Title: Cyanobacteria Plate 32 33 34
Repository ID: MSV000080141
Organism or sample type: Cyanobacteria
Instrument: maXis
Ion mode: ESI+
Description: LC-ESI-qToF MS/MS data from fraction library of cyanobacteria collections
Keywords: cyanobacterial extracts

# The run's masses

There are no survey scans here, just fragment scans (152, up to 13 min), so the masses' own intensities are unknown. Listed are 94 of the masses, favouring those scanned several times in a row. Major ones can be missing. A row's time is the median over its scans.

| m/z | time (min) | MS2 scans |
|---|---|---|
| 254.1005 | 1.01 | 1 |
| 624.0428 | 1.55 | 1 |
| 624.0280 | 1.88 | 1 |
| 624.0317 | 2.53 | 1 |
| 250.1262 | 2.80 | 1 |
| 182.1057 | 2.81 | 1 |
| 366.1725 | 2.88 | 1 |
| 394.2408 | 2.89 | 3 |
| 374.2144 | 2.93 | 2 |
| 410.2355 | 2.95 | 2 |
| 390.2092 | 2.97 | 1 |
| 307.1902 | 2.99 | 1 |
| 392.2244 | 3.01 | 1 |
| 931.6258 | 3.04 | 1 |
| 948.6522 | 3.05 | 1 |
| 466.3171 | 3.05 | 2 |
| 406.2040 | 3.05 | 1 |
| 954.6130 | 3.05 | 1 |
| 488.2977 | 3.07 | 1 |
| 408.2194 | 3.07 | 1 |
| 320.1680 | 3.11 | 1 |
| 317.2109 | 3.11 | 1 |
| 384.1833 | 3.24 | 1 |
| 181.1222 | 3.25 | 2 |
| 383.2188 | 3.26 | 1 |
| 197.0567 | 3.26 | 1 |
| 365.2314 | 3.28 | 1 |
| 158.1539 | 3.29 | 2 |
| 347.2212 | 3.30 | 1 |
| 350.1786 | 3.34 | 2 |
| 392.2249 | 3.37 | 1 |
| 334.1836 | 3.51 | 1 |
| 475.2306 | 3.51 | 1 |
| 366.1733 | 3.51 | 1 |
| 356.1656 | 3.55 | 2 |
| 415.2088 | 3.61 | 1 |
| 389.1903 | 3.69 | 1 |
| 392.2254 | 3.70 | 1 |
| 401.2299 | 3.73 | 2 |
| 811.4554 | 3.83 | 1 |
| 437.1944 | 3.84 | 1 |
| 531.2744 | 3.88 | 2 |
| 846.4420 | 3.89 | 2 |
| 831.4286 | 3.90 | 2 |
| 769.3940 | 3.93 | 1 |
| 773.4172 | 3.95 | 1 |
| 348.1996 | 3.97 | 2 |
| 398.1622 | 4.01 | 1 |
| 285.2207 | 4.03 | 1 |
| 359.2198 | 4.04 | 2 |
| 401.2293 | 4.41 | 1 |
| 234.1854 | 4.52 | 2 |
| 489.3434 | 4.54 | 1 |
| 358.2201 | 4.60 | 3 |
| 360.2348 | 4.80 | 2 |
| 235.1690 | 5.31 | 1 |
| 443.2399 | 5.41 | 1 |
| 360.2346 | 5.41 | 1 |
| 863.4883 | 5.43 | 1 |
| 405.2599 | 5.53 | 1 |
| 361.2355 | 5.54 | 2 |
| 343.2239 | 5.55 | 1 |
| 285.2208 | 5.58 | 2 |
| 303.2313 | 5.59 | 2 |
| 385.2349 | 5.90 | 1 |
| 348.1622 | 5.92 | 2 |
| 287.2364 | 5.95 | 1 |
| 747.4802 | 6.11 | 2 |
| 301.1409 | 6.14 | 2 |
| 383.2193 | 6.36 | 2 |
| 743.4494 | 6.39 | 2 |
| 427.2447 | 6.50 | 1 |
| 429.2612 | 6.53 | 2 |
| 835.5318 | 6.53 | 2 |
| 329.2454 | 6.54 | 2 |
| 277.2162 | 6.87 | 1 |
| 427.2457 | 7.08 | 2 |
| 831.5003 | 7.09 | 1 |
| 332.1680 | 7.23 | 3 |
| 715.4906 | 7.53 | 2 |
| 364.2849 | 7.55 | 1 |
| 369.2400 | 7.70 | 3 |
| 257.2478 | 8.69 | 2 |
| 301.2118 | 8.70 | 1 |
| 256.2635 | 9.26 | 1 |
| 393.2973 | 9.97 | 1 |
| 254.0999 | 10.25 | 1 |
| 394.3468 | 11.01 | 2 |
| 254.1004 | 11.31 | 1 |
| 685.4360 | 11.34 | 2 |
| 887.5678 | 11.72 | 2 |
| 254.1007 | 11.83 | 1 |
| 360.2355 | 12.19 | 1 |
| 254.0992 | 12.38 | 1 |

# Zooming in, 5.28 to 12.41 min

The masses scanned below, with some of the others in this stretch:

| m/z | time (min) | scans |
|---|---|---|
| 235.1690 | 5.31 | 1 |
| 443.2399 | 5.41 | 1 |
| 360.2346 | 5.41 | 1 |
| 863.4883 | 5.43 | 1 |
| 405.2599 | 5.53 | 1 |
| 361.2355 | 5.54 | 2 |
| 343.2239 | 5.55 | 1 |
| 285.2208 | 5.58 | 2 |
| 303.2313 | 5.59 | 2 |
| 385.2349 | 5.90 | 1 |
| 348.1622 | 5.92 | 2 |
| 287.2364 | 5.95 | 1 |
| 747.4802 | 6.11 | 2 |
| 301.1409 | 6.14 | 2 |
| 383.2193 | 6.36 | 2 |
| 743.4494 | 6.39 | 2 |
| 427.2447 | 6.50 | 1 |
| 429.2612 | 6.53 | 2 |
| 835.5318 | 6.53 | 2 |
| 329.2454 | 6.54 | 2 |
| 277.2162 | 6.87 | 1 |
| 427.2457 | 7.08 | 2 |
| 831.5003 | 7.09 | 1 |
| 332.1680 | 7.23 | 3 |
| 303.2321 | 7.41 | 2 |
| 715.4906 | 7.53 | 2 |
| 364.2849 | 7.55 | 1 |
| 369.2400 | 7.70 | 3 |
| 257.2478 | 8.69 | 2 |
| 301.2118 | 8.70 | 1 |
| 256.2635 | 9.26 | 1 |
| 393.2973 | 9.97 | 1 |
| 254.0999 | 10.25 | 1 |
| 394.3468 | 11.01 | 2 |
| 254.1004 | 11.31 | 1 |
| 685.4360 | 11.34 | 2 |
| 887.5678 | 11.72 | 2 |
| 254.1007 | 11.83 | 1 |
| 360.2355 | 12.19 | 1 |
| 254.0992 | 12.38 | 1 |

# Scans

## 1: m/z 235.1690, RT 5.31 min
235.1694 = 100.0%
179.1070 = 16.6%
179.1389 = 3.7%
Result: Tentatively 3,5-Ditert-butyl-4-hydroxybenzaldehyde, CC(C)(C)c1cc(C=O)cc(C(C)(C)C)c1O (C15H22O2, [M+H]+). This scan alone may not settle the call. Estimated probability 0.68.
Peak assignments: 179.1070: C11H15O2+ (C4H8 lost) | 235.1694: precursor
Structure candidates for C15H22O2 [M+H]+, most likely first: 3,5-Ditert-butyl-4-hydroxybenzaldehyde, CC(C)(C)c1cc(C=O)cc(C(C)(C)C)c1O: 0.68 | 3,5-Di-tert-butylsalicylaldehyde, CC(C)(C)c1cc(C=O)c(O)c(C(C)(C)C)c1: 0.17 | not listed: 0.15

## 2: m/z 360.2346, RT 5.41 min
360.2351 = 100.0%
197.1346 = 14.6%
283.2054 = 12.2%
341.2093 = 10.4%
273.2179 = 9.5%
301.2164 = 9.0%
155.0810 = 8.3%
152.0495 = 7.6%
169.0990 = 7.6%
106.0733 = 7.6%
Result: Best ion formula, uncertain: C22H34NOS+. This scan alone may not settle the call.

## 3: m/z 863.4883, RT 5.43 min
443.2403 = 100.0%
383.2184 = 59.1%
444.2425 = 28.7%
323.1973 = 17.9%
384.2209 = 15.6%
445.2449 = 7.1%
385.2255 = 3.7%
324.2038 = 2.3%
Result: Best ion formula, uncertain: C48H72NaO12+. Estimated probability 0.83. Class: Prenol lipids.
Peak assignments: 323.1973: C20H28NaO2+ | 383.2184: C22H32NaO4+

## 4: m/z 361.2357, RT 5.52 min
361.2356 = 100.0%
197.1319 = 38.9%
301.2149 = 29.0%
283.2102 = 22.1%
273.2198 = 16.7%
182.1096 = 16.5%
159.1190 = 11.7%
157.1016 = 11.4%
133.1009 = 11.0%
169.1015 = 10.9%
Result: Composition C22H33O4+; not identified further. Estimated probability 1.00.
Peak assignments: 133.1009: C10H13+ | 157.1016: C12H13+ | 169.1015: C13H13+ (C9H20O4 lost) | 182.1096: C14H14+• | 197.1319: C15H17+ (C7H16O4 lost) | 273.2198: C19H29O+ (C3H4O3 lost) | 301.2149: C20H29O2+ (C2H4O2 lost) | 361.2356: precursor

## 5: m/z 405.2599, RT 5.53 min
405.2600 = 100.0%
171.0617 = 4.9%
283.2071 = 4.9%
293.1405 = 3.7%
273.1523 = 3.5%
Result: Tentatively Triton X-45(n=4), CC(C)(C)CC(C)(C)c1ccc(OCCOCCOCCOCCO)cc1 (C22H38O5, [M+Na]+). Another ion of the same compound would help confirm this. Estimated probability 0.54.
Peak assignments: 171.0617: C6H12NaO4+ | 283.2071: C20H27O+ | 405.2600: precursor

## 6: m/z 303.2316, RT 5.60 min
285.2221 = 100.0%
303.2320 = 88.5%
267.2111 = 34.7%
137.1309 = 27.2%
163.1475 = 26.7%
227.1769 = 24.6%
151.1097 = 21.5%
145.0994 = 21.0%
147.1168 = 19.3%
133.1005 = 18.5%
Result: Composition C20H31O2+; not identified further. Estimated probability 1.00.
Peak assignments: 133.1005: C10H13+ (C10H18O2 lost) | 147.1168: C11H15+ (C9H16O2 lost) | 163.1475: C12H19+ (C8H12O2 lost) | 267.2111: C20H27+ (2 H2O lost) | 285.2221: C20H29O+ (H2O lost) | 303.2320: precursor

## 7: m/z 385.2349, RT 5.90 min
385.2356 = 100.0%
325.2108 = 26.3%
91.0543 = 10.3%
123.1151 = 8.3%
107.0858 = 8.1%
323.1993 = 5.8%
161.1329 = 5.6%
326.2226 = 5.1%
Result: Composition C22H34NaO4+; not identified further. Estimated probability 0.96.
Peak assignments: 91.0543: C7H7+ | 107.0858: C8H11+ | 161.1329: C12H17+ | 385.2356: precursor
Structure candidates for C22H34O4 [M+Na]+, most likely first: Rotundifuran, CC(=O)OC1CC(C)C(O)(CCc2ccoc2)C2(C)CCCC(C)(C)C12: 0.22 | not listed: 0.78

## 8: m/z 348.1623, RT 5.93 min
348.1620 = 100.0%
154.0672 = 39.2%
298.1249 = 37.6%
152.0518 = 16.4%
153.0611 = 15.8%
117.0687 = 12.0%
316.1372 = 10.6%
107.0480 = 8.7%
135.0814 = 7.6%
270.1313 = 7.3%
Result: Losses from the precursor: CH4O to 316.1372. Fragments with one fitting formula: 135.0814 C9H11O+.

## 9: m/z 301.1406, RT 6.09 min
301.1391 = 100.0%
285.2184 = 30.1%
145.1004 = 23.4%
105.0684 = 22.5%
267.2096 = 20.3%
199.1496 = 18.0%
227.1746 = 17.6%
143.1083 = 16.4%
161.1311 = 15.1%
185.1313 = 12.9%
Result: Best ion formula, uncertain: C16H22NaO4+.

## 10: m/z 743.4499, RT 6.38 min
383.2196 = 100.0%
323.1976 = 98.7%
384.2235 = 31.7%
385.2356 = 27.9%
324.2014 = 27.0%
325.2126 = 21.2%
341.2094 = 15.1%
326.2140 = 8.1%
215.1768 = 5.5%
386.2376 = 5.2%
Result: Composition C44H64NaO8+; not identified further. Estimated probability 0.96.
Peak assignments: 323.1976: C20H28NaO2+ | 325.2126: C20H30NaO2+

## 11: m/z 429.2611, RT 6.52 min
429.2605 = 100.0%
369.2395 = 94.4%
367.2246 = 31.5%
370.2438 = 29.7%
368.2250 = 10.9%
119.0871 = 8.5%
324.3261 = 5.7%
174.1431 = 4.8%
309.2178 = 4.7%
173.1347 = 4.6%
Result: C24H38NaO5+; most likely C24H38O5 as [M+Na]+. No structure assigned. Estimated probability 0.94.
Peak assignments: 309.2178: C20H30NaO+ (C4H8O4 lost) | 369.2395: C22H34NaO3+ (C2H4O2 lost) | 429.2605: precursor

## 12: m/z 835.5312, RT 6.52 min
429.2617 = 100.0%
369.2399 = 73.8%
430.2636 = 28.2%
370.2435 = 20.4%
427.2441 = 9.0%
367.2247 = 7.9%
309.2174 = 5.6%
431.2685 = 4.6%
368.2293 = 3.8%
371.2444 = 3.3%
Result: Comes out with scan 11, and together they fit one molecule, C24H38O5, as [M+Na]+ there and [2M+Na]+ here. That would make the ion C48H76NaO10+.
Peak assignments: 309.2174: C20H30NaO+

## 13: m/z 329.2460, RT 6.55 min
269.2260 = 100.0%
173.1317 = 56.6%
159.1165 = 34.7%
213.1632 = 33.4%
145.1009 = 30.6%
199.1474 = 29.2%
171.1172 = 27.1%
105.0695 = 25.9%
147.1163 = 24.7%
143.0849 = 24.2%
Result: Composition C22H33O2+; not identified further. Estimated probability 1.00.
Peak assignments: 105.0695: C8H9+ | 143.0849: C11H11+ (C11H22O2 lost) | 145.1009: C11H13+ (C11H20O2 lost) | 147.1163: C11H15+ (C11H18O2 lost) | 159.1165: C12H15+ (C10H18O2 lost) | 171.1172: C13H15+ (C9H18O2 lost) | 173.1317: C13H17+ (C9H16O2 lost) | 199.1474: C15H19+ (C7H14O2 lost) | 213.1632: C16H21+ (C6H12O2 lost) | 269.2260: C20H29+ (C2H4O2 lost)

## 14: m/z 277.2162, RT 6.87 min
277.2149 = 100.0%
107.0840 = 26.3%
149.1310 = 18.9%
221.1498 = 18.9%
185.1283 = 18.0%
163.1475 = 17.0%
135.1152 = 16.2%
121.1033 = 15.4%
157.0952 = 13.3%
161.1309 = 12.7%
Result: Composition C18H29O2+; not identified further. This scan alone may not settle the call.

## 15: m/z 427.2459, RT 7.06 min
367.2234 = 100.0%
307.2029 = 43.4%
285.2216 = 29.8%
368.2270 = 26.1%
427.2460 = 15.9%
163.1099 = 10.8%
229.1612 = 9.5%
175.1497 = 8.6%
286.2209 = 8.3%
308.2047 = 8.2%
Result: C24H36NaO5+; most likely C24H36O5 as [M+Na]+. No structure assigned. Estimated probability 0.96. Class: Prenol lipids.
Peak assignments: 163.1099: C9H16NaO+ | 285.2216: C20H29O+ (C4H7NaO4 lost) | 307.2029: C20H28NaO+ (C4H8O4 lost) | 367.2234: C22H32NaO3+ (C2H4O2 lost) | 427.2460: precursor

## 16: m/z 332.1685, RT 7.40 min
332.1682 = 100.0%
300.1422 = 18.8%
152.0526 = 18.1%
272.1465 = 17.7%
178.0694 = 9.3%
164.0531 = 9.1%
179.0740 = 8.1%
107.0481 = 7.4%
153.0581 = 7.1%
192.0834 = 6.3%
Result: Best ion formula, uncertain: C19H26NO2S+. Estimated probability 0.70.
Peak assignments: 107.0481: C7H7O+ | 152.0526: C8H10NS+ (C11H16O2 lost) | 164.0531: C9H10NS+ (C10H16O2 lost) | 178.0694: C10H12NS+ (C9H14O2 lost) | 179.0740: C13H9N+• | 192.0834: C11H14NS+ (C8H12O2 lost) | 272.1465: C17H22NS+ (C2H4O2 lost) | 300.1422: C18H22NOS+ (CH4O lost) | 332.1682: precursor

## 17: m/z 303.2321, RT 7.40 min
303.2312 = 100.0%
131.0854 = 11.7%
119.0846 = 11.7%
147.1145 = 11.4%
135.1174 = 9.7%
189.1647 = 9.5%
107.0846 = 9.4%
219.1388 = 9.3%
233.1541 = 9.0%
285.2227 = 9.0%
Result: A weak lead: FA 20:5, C20H30O2, [M+H]+. Estimated probability 0.64.
Peak assignments: 107.0846: C8H11+ (C12H20O2 lost) | 119.0846: C9H11+ (C11H20O2 lost) | 131.0854: C10H11+ (C10H20O2 lost) | 135.1174: C10H15+ (C10H16O2 lost) | 189.1647: C14H21+ (C6H10O2 lost) | 219.1388: C14H19O2+ (C6H12 lost) | 233.1541: C15H21O2+ (C5H10 lost) | 285.2227: C20H29O+ (H2O lost) | 303.2312: precursor

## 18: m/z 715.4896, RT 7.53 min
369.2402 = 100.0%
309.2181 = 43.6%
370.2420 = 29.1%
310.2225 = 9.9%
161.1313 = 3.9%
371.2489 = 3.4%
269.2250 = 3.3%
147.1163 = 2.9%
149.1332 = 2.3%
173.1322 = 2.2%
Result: Best ion formula, uncertain: C44H68NaO6+. Estimated probability 0.87. Class: Prenol lipids.
Peak assignments: 309.2181: C20H30NaO+

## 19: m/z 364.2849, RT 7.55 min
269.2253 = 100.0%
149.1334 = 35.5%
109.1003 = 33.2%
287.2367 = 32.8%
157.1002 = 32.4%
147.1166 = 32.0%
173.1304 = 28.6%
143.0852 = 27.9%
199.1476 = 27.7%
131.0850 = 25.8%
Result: Best ion formula, uncertain: C22H38NO3+. Estimated probability 0.85. Class: Prenol lipids.
Peak assignments: 109.1003: C8H13+ | 131.0850: C10H11+ | 143.0852: C11H11+ | 147.1166: C11H15+ | 149.1334: C11H17+ | 157.1002: C12H13+ | 199.1476: C15H19+ | 269.2253: C20H29+ | 287.2367: C20H31O+ (C2H7NO2 lost)

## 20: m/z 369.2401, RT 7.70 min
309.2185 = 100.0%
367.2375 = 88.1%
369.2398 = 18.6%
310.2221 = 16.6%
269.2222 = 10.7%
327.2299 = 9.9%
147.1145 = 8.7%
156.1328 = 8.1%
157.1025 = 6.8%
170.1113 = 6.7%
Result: C22H34NaO3+; most likely C22H34O3 as [M+Na]+. No structure assigned. Estimated probability 0.96. Class: Prenol lipids.
Peak assignments: 309.2185: C20H30NaO+ (C2H4O2 lost) | 327.2299: C20H32NaO2+ (C2H2O lost)
Structure candidates for C22H34O3 [M+Na]+, most likely first: C=C1CCC=C(C)CC(OC(C)=O)C2=C(C(C)(C)O)CCC2(C)CC1: 0.11 | not listed: 0.89

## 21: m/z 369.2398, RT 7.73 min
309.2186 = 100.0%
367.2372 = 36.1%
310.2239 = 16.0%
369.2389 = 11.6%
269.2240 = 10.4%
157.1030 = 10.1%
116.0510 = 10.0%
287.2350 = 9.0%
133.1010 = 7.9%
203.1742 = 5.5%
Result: C22H34NaO3+; most likely C22H34O3 as [M+Na]+. No structure assigned. Estimated probability 0.96. Class: Prenol lipids.
Peak assignments: 133.1010: C10H13+ | 309.2186: C20H30NaO+ (C2H4O2 lost)
Structure candidates for C22H34O3 [M+Na]+, most likely first: C=C1CCC=C(C)CC(OC(C)=O)C2=C(C(C)(C)O)CCC2(C)CC1: 0.11 | not listed: 0.89

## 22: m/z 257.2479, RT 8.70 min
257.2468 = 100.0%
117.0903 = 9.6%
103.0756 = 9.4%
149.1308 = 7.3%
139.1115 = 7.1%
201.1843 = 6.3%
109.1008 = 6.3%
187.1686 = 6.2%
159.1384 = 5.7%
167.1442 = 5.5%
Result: Best ion formula, uncertain: C16H33O2+. Estimated probability 0.80.
Peak assignments: 103.0756: C5H11O2+ (C11H22 lost) | 109.1008: C8H13+ | 117.0903: C6H13O2+ (C10H20 lost) | 139.1115: C9H15O+ | 159.1384: C9H19O2+ (C7H14 lost) | 187.1686: C11H23O2+ (C5H10 lost) | 201.1843: C12H25O2+ (C4H8 lost) | 257.2468: precursor

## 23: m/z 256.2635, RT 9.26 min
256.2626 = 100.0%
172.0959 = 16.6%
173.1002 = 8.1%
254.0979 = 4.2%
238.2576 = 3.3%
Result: Best ion formula, uncertain: C16H34NO+.

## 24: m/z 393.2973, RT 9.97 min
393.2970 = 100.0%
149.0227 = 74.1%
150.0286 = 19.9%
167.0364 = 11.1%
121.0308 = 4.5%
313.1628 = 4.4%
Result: C22H42NaO4+; most likely C22H42O4 as [M+Na]+. No structure assigned.

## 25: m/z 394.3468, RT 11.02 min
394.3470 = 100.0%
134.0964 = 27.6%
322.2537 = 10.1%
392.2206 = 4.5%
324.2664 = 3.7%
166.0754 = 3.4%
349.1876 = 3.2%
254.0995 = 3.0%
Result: Tentatively DODPA, CC(C)(C)CC(C)(C)c1ccc(Nc2ccc(C(C)(C)CC(C)(C)C)cc2)cc1 (C28H43N, [M+H]+). Estimated probability 0.55. Class: Benzene and substituted derivatives.
Peak assignments: 134.0964: C9H12N+ | 322.2537: C23H32N+ (C5H12 lost) | 324.2664: C23H34N+ (C5H10 lost) | 394.3470: precursor
Structure candidates for C28H43N [M+H]+, most likely first: DODPA, CC(C)(C)CC(C)(C)c1ccc(Nc2ccc(C(C)(C)CC(C)(C)C)cc2)cc1: 0.55 | CCCCCC(C)(C)c1ccc(Nc2ccc(C(C)(C)CCCCC)cc2)cc1: 0.04 | not listed: 0.41

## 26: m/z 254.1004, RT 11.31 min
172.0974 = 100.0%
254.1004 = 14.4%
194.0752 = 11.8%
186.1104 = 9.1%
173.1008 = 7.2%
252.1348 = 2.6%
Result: C10H17NNaO5+; most likely C10H17NO5 as [M+Na]+. No structure assigned. Estimated probability 0.91. Class: Carboxylic acids and derivatives.
Peak assignments: 172.0974: C8H14NO3+ (C2H3NaO2 lost) | 254.1004: precursor
Structure candidates for C10H17NO5 [M+Na]+, most likely first: 2-[acetyl(2-acetyloxyethyl)amino]ethyl acetate, CC(=O)OCCN(CCOC(C)=O)C(C)=O: 0.42 | (2-acetamido-3-acetyloxybutyl) acetate, CC(=O)NC(COC(C)=O)C(C)OC(C)=O: 0.04 | CC(=O)OCC(COC(C)=O)N(C)C(C)=O (in silico): 0.03 | not listed: 0.51

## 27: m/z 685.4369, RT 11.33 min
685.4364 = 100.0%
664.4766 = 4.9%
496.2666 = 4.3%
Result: Best ion formula, uncertain: C42H63NaO4P+. Another ion of the same compound would help confirm this.

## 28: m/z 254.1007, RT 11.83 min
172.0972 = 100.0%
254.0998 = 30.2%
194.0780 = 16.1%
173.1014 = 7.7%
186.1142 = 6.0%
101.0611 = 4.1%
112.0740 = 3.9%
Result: C10H17NNaO5+; most likely C10H17NO5 as [M+Na]+. No structure assigned. Estimated probability 0.91. Class: Carboxylic acids and derivatives.
Peak assignments: 172.0972: C8H14NO3+ (C2H3NaO2 lost) | 194.0780: C8H13NNaO3+ (C2H4O2 lost) | 254.0998: precursor
Structure candidates for C10H17NO5 [M+Na]+, most likely first: 2-[acetyl(2-acetyloxyethyl)amino]ethyl acetate, CC(=O)OCCN(CCOC(C)=O)C(C)=O: 0.42 | (2-acetamido-3-acetyloxybutyl) acetate, CC(=O)NC(COC(C)=O)C(C)OC(C)=O: 0.04 | CC(=O)OCC(COC(C)=O)N(C)C(C)=O (in silico): 0.03 | not listed: 0.51

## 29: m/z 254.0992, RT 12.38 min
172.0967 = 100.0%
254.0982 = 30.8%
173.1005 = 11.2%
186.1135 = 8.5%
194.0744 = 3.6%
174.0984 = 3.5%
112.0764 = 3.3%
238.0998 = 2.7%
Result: C10H17NNaO5+; most likely C10H17NO5 as [M+Na]+. No structure assigned. Estimated probability 0.91. Class: Carboxylic acids and derivatives.
Peak assignments: 172.0967: C8H14NO3+ (C2H3NaO2 lost) | 186.1135: C9H16NO3+ (CHNaO2 lost) | 254.0982: precursor
Structure candidates for C10H17NO5 [M+Na]+, most likely first: 2-[acetyl(2-acetyloxyethyl)amino]ethyl acetate, CC(=O)OCCN(CCOC(C)=O)C(C)=O: 0.42 | (2-acetamido-3-acetyloxybutyl) acetate, CC(=O)NC(COC(C)=O)C(C)OC(C)=O: 0.04 | CC(=O)OCC(COC(C)=O)N(C)C(C)=O (in silico): 0.03 | not listed: 0.51

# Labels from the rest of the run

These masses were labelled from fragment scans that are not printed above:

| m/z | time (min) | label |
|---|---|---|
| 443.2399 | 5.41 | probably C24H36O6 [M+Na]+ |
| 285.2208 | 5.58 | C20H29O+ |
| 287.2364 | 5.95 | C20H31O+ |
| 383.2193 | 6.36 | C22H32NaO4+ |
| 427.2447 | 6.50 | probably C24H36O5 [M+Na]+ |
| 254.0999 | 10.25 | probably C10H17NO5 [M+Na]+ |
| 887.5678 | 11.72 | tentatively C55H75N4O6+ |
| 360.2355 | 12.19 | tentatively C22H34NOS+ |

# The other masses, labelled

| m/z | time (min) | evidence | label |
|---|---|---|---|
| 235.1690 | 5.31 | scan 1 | tentatively 3,5-Ditert-butyl-4-hydroxybenzaldehyde, C15H22O2 [M+H]+, usually a lab contaminant |
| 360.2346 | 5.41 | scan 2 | tentatively C22H34NOS+ |
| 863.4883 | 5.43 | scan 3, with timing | probably [2M+Na]+ of the molecule that gives 443.2399 (C24H36O6) |
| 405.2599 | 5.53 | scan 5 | tentatively Triton X-45(n=4), C22H38O5 [M+Na]+, usually a lab contaminant |
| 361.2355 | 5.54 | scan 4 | C22H33O4+ |
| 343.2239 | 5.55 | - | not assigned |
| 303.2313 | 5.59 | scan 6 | C20H31O2+ |
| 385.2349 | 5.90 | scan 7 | C22H34NaO4+ |
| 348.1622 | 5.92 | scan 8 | not assigned |
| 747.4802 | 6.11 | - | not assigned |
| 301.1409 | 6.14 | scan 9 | tentatively C16H22NaO4+ |
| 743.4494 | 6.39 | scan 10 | C44H64NaO8+ |
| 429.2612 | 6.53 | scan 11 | probably C24H38O5 [M+Na]+ |
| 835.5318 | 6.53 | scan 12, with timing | probably [2M+Na]+ of the molecule that gives 429.2612 (C24H38O5) |
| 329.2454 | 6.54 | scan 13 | C22H33O2+ |
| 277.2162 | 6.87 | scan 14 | probably C18H29O2+ |
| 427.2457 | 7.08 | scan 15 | probably C24H36O5 [M+Na]+ |
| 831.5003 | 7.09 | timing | probably [2M+Na]+ of the molecule that gives 427.2457 (C24H36O5) |
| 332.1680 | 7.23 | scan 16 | tentatively C19H26NO2S+ |
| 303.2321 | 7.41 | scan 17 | tentatively FA 20:5, C20H30O2 [M+H]+ |
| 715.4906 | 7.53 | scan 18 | tentatively C44H68NaO6+ |
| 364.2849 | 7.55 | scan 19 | tentatively C22H38NO3+ |
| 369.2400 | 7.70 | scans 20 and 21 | probably C22H34O3 [M+Na]+ |
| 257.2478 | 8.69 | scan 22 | tentatively C16H33O2+ |
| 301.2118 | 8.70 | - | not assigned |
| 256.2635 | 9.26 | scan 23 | tentatively C16H34NO+ |
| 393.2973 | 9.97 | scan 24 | probably C22H42O4 [M+Na]+ |
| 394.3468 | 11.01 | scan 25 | tentatively DODPA, C28H43N [M+H]+, usually a lab contaminant |
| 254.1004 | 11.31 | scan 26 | probably C10H17NO5 [M+Na]+ |
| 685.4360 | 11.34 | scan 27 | tentatively C42H63NaO4P+ |
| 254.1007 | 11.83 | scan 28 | probably C10H17NO5 [M+Na]+ |
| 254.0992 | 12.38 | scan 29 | probably C10H17NO5 [M+Na]+ |

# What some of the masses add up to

- At 5.41 min, 2 masses probably come from one molecule, C24H36O6: 443.2399 [M+Na]+ and 863.4883 [2M+Na]+.
- At 6.53 min, 2 masses probably come from one molecule, C24H38O5: 429.2612 [M+Na]+ and 835.5318 [2M+Na]+.
- At 7.08 min, 2 masses probably come from one molecule, C24H36O5: 427.2457 [M+Na]+ and 831.5003 [2M+Na]+.